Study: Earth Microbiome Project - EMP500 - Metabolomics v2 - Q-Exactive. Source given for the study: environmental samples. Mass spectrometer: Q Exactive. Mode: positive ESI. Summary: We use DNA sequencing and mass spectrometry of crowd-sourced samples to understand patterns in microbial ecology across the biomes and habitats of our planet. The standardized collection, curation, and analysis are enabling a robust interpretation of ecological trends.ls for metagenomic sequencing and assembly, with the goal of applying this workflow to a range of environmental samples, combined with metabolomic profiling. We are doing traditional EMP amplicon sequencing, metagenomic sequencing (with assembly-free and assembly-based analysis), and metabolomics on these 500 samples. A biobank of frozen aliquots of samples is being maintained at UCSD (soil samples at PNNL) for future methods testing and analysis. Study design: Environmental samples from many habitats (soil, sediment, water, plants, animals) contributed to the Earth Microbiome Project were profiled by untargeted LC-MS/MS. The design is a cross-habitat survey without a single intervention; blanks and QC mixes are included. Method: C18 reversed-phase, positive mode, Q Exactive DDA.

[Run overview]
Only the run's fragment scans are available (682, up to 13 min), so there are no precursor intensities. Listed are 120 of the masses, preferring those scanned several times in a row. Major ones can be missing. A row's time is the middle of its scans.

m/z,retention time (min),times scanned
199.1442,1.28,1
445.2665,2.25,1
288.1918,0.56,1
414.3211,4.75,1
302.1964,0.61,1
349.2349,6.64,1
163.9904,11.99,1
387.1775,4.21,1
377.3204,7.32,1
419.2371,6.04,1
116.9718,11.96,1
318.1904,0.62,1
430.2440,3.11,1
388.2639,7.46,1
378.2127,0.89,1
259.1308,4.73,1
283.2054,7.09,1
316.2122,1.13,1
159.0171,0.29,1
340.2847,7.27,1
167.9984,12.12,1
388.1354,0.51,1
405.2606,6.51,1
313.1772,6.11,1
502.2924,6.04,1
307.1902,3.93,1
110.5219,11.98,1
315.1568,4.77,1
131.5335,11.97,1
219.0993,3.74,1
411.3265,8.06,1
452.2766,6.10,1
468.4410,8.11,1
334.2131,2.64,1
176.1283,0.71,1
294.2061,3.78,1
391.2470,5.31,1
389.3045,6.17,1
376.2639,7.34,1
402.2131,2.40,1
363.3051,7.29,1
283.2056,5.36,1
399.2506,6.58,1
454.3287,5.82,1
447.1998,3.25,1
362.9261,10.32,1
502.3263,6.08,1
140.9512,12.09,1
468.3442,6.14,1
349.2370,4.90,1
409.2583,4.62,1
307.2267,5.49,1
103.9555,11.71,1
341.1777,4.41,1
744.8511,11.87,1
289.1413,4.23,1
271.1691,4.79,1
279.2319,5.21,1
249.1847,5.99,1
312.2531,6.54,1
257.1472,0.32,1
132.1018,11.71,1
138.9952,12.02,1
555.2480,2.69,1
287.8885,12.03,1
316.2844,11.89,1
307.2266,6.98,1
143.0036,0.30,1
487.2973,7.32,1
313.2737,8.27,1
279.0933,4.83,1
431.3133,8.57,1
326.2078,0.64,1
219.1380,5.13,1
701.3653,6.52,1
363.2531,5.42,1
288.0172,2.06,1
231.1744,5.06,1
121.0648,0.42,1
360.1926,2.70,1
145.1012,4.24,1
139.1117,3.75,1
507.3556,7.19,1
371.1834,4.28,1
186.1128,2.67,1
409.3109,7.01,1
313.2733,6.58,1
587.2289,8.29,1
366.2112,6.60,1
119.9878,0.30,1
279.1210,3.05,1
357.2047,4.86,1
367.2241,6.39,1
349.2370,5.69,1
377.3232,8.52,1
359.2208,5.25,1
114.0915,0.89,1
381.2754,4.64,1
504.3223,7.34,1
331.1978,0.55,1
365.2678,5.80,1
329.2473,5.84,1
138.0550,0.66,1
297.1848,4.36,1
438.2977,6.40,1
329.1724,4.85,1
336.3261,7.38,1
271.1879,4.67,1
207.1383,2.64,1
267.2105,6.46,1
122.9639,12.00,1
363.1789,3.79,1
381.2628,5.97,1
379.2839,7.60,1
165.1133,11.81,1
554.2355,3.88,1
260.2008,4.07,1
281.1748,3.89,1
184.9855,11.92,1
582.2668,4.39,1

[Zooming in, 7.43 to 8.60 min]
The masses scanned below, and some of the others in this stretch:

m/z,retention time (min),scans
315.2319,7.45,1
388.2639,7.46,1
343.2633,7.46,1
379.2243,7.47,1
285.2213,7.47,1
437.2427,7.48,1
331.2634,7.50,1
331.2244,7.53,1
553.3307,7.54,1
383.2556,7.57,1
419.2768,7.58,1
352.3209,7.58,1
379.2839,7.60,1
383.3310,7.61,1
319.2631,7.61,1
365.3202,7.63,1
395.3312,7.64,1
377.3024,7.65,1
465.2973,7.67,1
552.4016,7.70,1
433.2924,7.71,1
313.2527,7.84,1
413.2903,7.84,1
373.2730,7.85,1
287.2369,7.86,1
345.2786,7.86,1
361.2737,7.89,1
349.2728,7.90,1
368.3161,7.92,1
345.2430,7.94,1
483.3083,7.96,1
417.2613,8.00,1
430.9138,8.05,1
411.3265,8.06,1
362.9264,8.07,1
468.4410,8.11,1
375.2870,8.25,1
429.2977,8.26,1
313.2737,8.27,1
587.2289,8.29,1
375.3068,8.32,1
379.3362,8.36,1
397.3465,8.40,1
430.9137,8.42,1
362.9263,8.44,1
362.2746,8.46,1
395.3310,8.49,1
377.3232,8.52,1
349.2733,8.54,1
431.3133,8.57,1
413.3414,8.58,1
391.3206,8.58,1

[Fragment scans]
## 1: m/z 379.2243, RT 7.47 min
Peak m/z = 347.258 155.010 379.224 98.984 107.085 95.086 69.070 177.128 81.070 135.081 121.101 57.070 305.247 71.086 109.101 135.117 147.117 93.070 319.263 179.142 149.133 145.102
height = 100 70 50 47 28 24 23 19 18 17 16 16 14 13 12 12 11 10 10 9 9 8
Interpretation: Ion formula probably C23H32NaO3+. This ion alone may not settle the call.
Assigned peaks: 57.070: C4H9+; 69.070: C5H9+; 71.086: C5H11+; 81.070: C6H9+; 93.070: C7H9+; 95.086: C7H11+; 107.085: C8H11+; 109.101: C8H13+; 121.101: C9H13+; 135.081: C9H11O+; 135.117: C10H15+; 145.102: C11H13+; 147.117: C11H15+; 149.133: C11H17+; 177.128: C12H17O+; 179.142: C12H19O+; 379.224: C23H32NaO3+ (precursor)

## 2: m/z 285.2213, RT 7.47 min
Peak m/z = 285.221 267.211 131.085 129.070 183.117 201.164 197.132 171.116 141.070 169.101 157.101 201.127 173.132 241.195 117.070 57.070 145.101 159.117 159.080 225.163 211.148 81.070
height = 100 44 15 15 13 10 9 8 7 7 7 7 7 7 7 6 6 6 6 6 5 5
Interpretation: A weak lead: FA 20:5, C20H30O2, [M+H-H2O]+.
Assigned peaks: 57.070: C4H9+; 81.070: C6H9+; 117.070: C9H9+; 129.070: C10H9+; 131.085: C10H11+; 141.070: C11H9+; 145.101: C11H13+; 157.101: C12H13+; 159.080: C11H11O+; 159.117: C12H15+; 169.101: C13H13+; 171.116: C13H15+; 173.132: C13H17+; 183.117: C14H15+; 197.132: C15H17+ (loss of C5H12O); 201.127: C14H17O+ (loss of C6H12); 201.164: C15H21+ (loss of C5H8O); 211.148: C16H19+ (loss of C4H10O); 225.163: C17H21+ (loss of C3H8O); 241.195: C18H25+ (loss of C2H4O); 267.211: C20H27+ (loss of H2O); 285.221: C20H29O+ (precursor)

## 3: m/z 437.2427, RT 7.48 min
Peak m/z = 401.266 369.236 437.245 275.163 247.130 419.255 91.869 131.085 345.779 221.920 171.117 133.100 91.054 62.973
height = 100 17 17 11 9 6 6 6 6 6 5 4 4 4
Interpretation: Mass differences fit HCl to 401.266. Fragments with one fitting formula: 171.117 C13H15+, 131.085 C10H11+.

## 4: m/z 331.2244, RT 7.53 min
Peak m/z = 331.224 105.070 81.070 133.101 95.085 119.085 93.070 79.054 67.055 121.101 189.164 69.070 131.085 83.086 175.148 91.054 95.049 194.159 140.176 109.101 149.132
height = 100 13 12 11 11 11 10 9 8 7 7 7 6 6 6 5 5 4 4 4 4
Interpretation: Ion formula probably C19H32NaO3+.
Assigned peaks: 67.055: C5H7+; 69.070: C5H9+; 79.054: C6H7+; 81.070: C6H9+; 83.086: C6H11+; 91.054: C7H7+; 93.070: C7H9+; 95.049: C6H7O+; 95.085: C7H11+; 105.070: C8H9+; 109.101: C8H13+; 119.085: C9H11+; 121.101: C9H13+; 131.085: C10H11+; 133.101: C10H13+; 149.132: C11H17+; 175.148: C13H19+; 189.164: C14H21+; 331.224: C19H32NaO3+ (precursor)
Structure candidates for C19H32O3 [M+Na]+, most likely first: CC12CCC3C(C(O)CC4CC(O)CCC43C)C1CCC2O: 0.04; Androstane-3,11,17-triol #, CC12CC(O)C3C(CCC4CC(O)CCC43C)C1CCC2O: 0.04; Androstanetriol, CC12CCCC1C1CC(O)C3(O)CC(O)CCC3(C)C1CC2: 0.03; 5alpha-androstane-3beta,6alpha,17beta-triol, CC12CCC3C(CC(O)C4CC(O)CCC43C)C1CCC2O: 0.03; something else: 0.86

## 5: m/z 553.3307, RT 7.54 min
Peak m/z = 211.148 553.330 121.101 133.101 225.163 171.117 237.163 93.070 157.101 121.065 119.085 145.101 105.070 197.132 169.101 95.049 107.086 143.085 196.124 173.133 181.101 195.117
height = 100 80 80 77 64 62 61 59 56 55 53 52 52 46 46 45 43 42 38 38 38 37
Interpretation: Ranked ion formulas (unconfirmed): C37H45O4+, score 0.78. Top candidate: [M+H]+ of C37H44O4. Under C37H45O4+: assigned ions: 237.163 C18H21+, 225.163 C17H21+, 211.148 C16H19+, 197.132 C15H17+, 195.117 C15H15+, 181.101 C14H13+, 173.133 C13H17+, 171.117 C13H15+, 169.101 C13H13+, 157.101 C12H13+, 145.101 C11H13+, 143.085 C11H11+, 133.101 C10H13+, 121.101 C9H13+, 121.065 C8H9O+, 119.085 C9H11+, 107.086 C8H11+, 105.070 C8H9+, 95.049 C6H7O+, 93.070 C7H9+.

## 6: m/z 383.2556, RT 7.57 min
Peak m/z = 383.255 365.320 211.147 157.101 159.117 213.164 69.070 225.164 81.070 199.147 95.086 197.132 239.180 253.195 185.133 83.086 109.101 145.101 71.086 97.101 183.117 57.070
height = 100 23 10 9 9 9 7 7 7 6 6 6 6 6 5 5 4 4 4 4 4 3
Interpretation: Composition C23H36NaO3+; not identified further. This ion alone may not settle the call.
Assigned peaks: 57.070: C4H9+; 69.070: C5H9+; 71.086: C5H11+; 81.070: C6H9+; 83.086: C6H11+; 95.086: C7H11+; 97.101: C7H13+; 109.101: C8H13+; 145.101: C11H13+; 157.101: C12H13+; 159.117: C12H15+; 183.117: C14H15+; 185.133: C14H17+; 197.132: C15H17+; 199.147: C15H19+; 211.147: C16H19+; 213.164: C16H21+; 225.164: C17H21+; 239.180: C18H23+; 253.195: C19H25+; 383.255: C23H36NaO3+ (precursor)

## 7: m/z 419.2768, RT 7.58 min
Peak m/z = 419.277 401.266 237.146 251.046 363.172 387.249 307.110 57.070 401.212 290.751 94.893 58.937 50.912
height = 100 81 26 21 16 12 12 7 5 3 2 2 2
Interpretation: Ion C23H40NaO5+, likely [M+Na]+ of C23H40O5; structure open. Likely class: Fatty Acyls.
Assigned peaks: 57.070: C4H9+; 237.146: C12H22NaO3+; 401.266: C23H38NaO4+ (loss of H2O); 419.277: C23H40NaO5+ (precursor)
Structure candidates for C23H40O5 [M+Na]+, most likely first: CCCCC(O)C(C)(C)C=CC1C(O)CC(=O)C1CCCCCCC(=O)OC: 0.09; CCCCC(C)CC(O)C=CC1C(O)CC(=O)C1CCCCCCC(=O)OC: 0.09; CCCCC(O)(CC)CC=CC1C(O)CC(=O)C1CCCCCCC(=O)OC: 0.07; something else: 0.75

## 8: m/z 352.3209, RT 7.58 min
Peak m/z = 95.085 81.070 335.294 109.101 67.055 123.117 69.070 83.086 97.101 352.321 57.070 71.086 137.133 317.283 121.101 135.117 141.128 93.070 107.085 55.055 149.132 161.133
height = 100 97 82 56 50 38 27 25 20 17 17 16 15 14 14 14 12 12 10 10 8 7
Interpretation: A weak lead: FA 22:3, C22H38O2, [M+NH4]+.
Assigned peaks: 55.055: C4H7+; 57.070: C4H9+; 67.055: C5H7+; 69.070: C5H9+; 71.086: C5H11+; 81.070: C6H9+; 83.086: C6H11+; 93.070: C7H9+; 95.085: C7H11+; 97.101: C7H13+; 107.085: C8H11+; 109.101: C8H13+; 121.101: C9H13+; 123.117: C9H15+; 135.117: C10H15+; 137.133: C10H17+; 141.128: C9H17O+; 149.132: C11H17+; 161.133: C12H17+; 317.283: C22H37O+ (loss of H2O + NH3); 335.294: C22H39O2+ (loss of NH3); 352.321: C22H42NO2+ (precursor)

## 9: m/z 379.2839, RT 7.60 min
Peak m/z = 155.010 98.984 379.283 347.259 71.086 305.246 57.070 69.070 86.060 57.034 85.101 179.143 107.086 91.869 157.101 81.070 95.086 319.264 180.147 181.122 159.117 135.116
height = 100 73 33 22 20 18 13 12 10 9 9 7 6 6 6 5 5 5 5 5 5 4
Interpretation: Composition C23H39O4+; not identified further. This scan alone may not settle the call. Some main peaks are unassigned, so the spectrum may be mixed.

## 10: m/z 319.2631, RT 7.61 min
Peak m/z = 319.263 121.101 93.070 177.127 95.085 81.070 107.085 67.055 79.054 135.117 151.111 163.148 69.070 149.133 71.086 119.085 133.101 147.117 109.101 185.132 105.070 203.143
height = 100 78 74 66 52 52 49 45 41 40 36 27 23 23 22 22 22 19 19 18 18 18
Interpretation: A weak lead: FA 20:3;O methyl ester, C21H36O3, [M+H-H2O]+.
Assigned peaks: 67.055: C5H7+; 69.070: C5H9+; 71.086: C5H11+; 79.054: C6H7+; 81.070: C6H9+; 93.070: C7H9+; 95.085: C7H11+; 105.070: C8H9+; 107.085: C8H11+; 109.101: C8H13+; 119.085: C9H11+; 121.101: C9H13+; 133.101: C10H13+; 135.117: C10H15+; 147.117: C11H15+; 149.133: C11H17+; 151.111: C10H15O+; 163.148: C12H19+; 177.127: C12H17O+; 203.143: C14H19O+; 319.263: C21H35O2+ (precursor)

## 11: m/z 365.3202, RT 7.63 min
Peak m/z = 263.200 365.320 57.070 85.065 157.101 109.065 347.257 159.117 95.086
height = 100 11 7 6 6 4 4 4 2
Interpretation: Ion formula probably C27H41+. This scan alone may not settle the call. Some main peaks are unassigned, so the spectrum may be mixed.

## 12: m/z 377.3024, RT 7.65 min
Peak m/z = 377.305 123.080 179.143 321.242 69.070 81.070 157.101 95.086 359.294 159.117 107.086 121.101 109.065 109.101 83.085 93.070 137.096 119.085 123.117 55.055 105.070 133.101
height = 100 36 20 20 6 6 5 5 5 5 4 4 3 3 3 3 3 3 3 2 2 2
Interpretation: Fragments with one fitting formula: 159.117 C12H15+, 157.101 C12H13+, 137.096 C9H13O+, 133.101 C10H13+, 123.117 C9H15+, 123.080 C8H11O+, 121.101 C9H13+, 119.085 C9H11+, 109.101 C8H13+, 109.065 C7H9O+, 107.086 C8H11+, 105.070 C8H9+, 95.086 C7H11+, 93.070 C7H9+, 83.085 C6H11+, 81.070 C6H9+, 69.070 C5H9+, 55.055 C4H7+.

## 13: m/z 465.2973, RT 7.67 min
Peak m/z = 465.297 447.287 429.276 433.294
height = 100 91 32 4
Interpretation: Ion formula probably C28H42NaO4+.
Assigned peaks: 447.287: C28H40NaO3+ (loss of H2O); 465.297: C28H42NaO4+ (precursor)

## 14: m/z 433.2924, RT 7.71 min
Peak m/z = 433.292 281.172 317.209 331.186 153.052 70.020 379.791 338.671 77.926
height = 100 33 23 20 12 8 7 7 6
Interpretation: Ion formula probably C24H42NaO5+.
Assigned peaks: 153.052: C6H10NaO3+; 281.172: C14H26NaO4+; 317.209: C18H30NaO3+; 433.292: C24H42NaO5+ (precursor)

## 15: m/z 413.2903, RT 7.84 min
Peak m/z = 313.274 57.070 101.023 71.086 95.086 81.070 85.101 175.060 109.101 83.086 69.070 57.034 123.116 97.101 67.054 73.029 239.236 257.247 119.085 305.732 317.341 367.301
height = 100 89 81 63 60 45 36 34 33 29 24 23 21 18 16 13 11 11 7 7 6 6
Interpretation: Ion formula probably C23H41O6+.
Assigned peaks: 57.034: C3H5O+; 57.070: C4H9+; 67.054: C5H7+; 69.070: C5H9+; 71.086: C5H11+; 73.029: C3H5O2+; 81.070: C6H9+; 83.086: C6H11+; 85.101: C6H13+; 95.086: C7H11+; 97.101: C7H13+; 101.023: C4H5O3+; 109.101: C8H13+; 119.085: C9H11+; 123.116: C9H15+; 175.060: C7H11O5+; 257.247: C16H33O2+; 313.274: C19H37O3+

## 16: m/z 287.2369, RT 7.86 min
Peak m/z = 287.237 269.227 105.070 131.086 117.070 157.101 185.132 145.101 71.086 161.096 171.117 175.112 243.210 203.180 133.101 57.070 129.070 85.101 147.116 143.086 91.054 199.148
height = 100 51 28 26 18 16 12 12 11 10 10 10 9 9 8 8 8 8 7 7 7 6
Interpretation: Ion C20H31O+, likely [M+H-H2O]+ of C20H32O2; structure open.
Assigned peaks: 57.070: C4H9+; 71.086: C5H11+; 85.101: C6H13+; 91.054: C7H7+; 105.070: C8H9+; 117.070: C9H9+; 129.070: C10H9+; 131.086: C10H11+; 133.101: C10H13+; 143.086: C11H11+; 145.101: C11H13+; 147.116: C11H15+; 157.101: C12H13+; 161.096: C11H13O+; 171.117: C13H15+; 175.112: C12H15O+; 185.132: C14H17+; 199.148: C15H19+ (loss of C5H12O); 203.180: C15H23+ (loss of C5H8O); 243.210: C18H27+ (loss of C2H4O); 269.227: C20H29+ (loss of H2O); 287.237: C20H31O+ (precursor)

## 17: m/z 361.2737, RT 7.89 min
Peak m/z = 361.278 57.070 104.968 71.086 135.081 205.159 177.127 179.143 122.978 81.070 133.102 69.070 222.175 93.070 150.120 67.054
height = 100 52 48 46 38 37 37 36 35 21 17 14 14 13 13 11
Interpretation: Ion formula probably C23H37O3+.
Assigned peaks: 57.070: C4H9+; 67.054: C5H7+; 69.070: C5H9+; 71.086: C5H11+; 81.070: C6H9+; 93.070: C7H9+; 135.081: C9H11O+; 177.127: C12H17O+; 179.143: C12H19O+; 205.159: C14H21O+

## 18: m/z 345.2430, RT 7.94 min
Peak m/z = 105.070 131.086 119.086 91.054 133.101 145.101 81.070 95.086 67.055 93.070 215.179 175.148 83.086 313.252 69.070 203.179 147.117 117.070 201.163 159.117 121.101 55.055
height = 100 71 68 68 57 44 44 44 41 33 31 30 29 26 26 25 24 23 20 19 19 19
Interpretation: Ranked ion formulas (unconfirmed): C22H33O3+, score 0.65. Under C22H33O3+: assigned product ions: 215.179 C16H23+, 203.179 C15H23+, 201.163 C15H21+, 175.148 C13H19+, 159.117 C12H15+, 147.117 C11H15+, 145.101 C11H13+, 133.101 C10H13+, 131.086 C10H11+, 121.101 C9H13+, 119.086 C9H11+, 117.070 C9H9+, 105.070 C8H9+, 95.086 C7H11+, 93.070 C7H9+, 91.054 C7H7+, 83.086 C6H11+, 81.070 C6H9+, 69.070 C5H9+, 67.055 C5H7+, 55.055 C4H7+.

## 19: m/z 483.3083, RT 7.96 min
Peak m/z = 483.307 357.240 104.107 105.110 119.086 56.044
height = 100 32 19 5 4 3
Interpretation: Ion formula probably C28H44NaO5+. This ion alone may not settle the call.
Assigned peaks: 119.086: C9H11+; 357.240: C21H34NaO3+; 483.307: C28H44NaO5+ (precursor)

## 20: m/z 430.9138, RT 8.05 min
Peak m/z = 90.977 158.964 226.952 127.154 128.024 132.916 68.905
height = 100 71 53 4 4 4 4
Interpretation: Likely salt cluster ion.

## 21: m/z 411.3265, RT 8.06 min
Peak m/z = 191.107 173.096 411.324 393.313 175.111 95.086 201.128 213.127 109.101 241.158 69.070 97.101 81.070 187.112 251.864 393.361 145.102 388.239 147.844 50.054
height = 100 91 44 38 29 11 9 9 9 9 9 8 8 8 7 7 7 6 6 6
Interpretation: Composition C28H43O2+; not identified further. Likely class: Steroids and steroid derivatives.
Assigned peaks: 69.070: C5H9+; 81.070: C6H9+; 95.086: C7H11+; 97.101: C7H13+; 109.101: C8H13+; 145.102: C11H13+; 173.096: C12H13O+; 175.111: C12H15O+; 187.112: C13H15O+; 191.107: C12H15O2+; 201.128: C14H17O+; 213.127: C15H17O+; 411.324: C28H43O2+ (precursor)
Structure candidates, most likely first: Ergosterol peroxide, CC(C)C(C)C=CC(C)C1CCC2C1(C)CCC1C23C=CC2(CC(O)CCC12C)OO3 as [M+H-H2O]+: 0.26; C=C(CCC(C)C1CCC2C3=C(CCC21C)C1(C)CCC(O)CC1=CC3=O)C(C)C as [M+H]+ (in silico): 0.12; something else: 0.62

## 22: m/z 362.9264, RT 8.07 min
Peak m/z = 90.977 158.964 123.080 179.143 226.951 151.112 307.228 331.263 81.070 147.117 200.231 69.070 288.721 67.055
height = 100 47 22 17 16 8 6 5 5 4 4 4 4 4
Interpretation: Likely salt cluster ion.

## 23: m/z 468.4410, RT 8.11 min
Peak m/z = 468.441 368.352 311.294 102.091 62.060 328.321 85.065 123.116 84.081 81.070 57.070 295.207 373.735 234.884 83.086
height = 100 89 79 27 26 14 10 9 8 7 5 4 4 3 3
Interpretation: Likely CCCCCCCCCCCCCCCCCC(=O)OCCN1C(C)(C)CC(O)CC1(C)C or a close isomer (C29H57NO3, [M+H]+).
Assigned peaks: 57.070: C4H9+; 62.060: C2H8NO+; 81.070: C6H9+; 84.081: C5H10N+; 85.065: C5H9O+; 102.091: C5H12NO+; 123.116: C9H15+; 311.294: C20H39O2+; 328.321: C20H42NO2+; 368.352: C23H46NO2+; 468.441: C29H58NO3+ (precursor)

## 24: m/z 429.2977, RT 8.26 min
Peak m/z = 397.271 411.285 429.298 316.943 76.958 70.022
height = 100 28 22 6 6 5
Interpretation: Mass differences fit CH4O to 397.271. Ranked ion formulas (unconfirmed): C25H42NaO4+, score 0.18.

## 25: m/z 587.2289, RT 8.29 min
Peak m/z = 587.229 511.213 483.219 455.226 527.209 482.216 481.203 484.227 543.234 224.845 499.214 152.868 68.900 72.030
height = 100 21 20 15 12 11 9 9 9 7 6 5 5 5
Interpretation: Ion C35H31N4O5+, likely [M+H]+ of C35H30N4O5; structure open. Likely class: Tetrapyrroles and derivatives.
Assigned peaks: 455.226: C33H29NO+•; 481.203: C32H25N4O+; 483.219: C32H27N4O+; 484.227: C34H30NO2+; 499.214: C34H29NO3+•; 511.213: C33H27N4O2+ (loss of C2H4O3); 587.229: C35H31N4O5+ (precursor)

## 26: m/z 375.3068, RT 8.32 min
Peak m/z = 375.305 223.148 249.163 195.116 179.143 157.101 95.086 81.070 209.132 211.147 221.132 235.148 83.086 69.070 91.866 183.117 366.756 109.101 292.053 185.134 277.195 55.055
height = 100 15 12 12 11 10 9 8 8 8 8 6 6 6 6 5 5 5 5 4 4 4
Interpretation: Fragments with one fitting formula: 157.101 C12H13+, 109.101 C8H13+, 95.086 C7H11+, 83.086 C6H11+, 81.070 C6H9+, 69.070 C5H9+, 55.055 C4H7+.

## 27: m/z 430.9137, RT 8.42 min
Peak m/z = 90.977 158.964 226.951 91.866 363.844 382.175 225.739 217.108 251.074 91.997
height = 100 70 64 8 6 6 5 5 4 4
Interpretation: Likely salt cluster ion.

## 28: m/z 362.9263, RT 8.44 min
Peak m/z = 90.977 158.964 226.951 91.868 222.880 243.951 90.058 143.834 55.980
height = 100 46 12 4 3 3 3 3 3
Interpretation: Likely salt cluster ion.

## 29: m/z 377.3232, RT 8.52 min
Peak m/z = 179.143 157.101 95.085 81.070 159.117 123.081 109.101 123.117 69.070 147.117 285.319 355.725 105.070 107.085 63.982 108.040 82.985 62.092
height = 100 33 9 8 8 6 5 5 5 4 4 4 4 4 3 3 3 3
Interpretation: Fragments with one fitting formula: 159.117 C12H15+, 157.101 C12H13+, 123.117 C9H15+, 123.081 C8H11O+, 109.101 C8H13+, 95.085 C7H11+, 81.070 C6H9+, 69.070 C5H9+.

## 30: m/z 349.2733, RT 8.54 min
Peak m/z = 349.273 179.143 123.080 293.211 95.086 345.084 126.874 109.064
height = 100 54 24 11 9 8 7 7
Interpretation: [M+H]+ of C22H36O3; a weak lead is 12,15-Epoxy-13,14-dimethyleicosa-10,12,14-trienoic acid, CCCCCc1oc(C=CCCCCCCCCC(=O)O)c(C)c1C or something close to it.
Assigned peaks: 95.086: C7H11+; 109.064: C7H9O+; 123.080: C8H11O+; 179.143: C12H19O+; 293.211: C18H29O3+ (loss of C4H8); 349.273: C22H37O3+ (precursor)
Structure candidates for C22H36O3 [M+H]+, most likely first: 12,15-Epoxy-13,14-dimethyleicosa-10,12,14-trienoic acid, CCCCCc1oc(C=CCCCCCCCCC(=O)O)c(C)c1C: 0.38; something else: 0.62

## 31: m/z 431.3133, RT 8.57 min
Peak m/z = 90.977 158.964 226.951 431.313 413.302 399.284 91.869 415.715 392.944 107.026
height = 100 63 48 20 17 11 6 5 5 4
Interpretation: Composition C25H44NaO4+; not identified further. This ion alone may not settle the call. Some main peaks are unassigned, so the spectrum may be mixed.

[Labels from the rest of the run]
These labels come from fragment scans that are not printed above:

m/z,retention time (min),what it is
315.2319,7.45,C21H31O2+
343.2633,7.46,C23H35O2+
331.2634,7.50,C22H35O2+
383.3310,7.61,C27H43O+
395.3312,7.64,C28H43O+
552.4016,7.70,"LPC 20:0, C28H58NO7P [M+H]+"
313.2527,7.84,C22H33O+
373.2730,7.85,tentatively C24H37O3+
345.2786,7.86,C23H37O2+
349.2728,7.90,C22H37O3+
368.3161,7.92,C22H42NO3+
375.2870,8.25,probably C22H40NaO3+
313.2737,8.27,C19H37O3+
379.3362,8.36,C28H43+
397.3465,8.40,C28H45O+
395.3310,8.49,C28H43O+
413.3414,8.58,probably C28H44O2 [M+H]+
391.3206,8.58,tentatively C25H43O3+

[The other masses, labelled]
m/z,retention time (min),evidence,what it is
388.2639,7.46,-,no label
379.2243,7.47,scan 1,tentatively C23H32NaO3+
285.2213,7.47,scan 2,"tentatively FA 20:5, C20H30O2 [M+H-H2O]+"
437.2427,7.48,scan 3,no label
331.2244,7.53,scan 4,tentatively C19H32NaO3+
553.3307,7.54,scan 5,no label
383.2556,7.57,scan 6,probably C23H36NaO3+
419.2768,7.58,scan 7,probably C23H40O5 [M+Na]+
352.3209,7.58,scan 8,"tentatively FA 22:3, C22H38O2 [M+NH4]+"
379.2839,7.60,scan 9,probably C23H39O4+ (the spectrum may be mixed)
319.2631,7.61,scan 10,"tentatively FA 20:3;O methyl ester, C21H36O3 [M+H-H2O]+"
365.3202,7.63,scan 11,tentatively C27H41+ (the spectrum may be mixed)
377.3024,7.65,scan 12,no label
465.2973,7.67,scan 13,tentatively C28H42NaO4+
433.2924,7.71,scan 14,tentatively C24H42NaO5+
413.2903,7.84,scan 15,tentatively C23H41O6+
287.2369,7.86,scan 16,probably C20H32O2 [M+H-H2O]+
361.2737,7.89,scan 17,tentatively C23H37O3+
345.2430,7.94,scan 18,no label
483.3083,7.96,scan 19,tentatively C28H44NaO5+
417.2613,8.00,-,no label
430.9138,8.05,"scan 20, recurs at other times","probably a salt cluster ion (perhaps background, or a peak's tail)"
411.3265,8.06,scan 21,C28H43O2+
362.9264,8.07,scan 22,probably a salt cluster ion
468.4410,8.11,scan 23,"likely CCCCCCCCCCCCCCCCCC(=O)OCCN1C(C)(C)CC(O)CC1(C)C or an isomer, C29H57NO3 [M+H]+, usually a lab contaminant"
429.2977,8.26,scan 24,no label
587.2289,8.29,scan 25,probably C35H30N4O5 [M+H]+
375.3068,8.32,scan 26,no label
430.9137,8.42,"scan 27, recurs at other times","probably a salt cluster ion (perhaps background, or a peak's tail)"
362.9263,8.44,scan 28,probably a salt cluster ion
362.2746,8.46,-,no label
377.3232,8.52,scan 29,no label
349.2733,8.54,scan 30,"tentatively 12,15-Epoxy-13,14-dimethyleicosa-10,12,14-trienoic acid or an isomer, C22H36O3 [M+H]+"
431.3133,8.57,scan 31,probably C25H44NaO4+ (the spectrum may be mixed)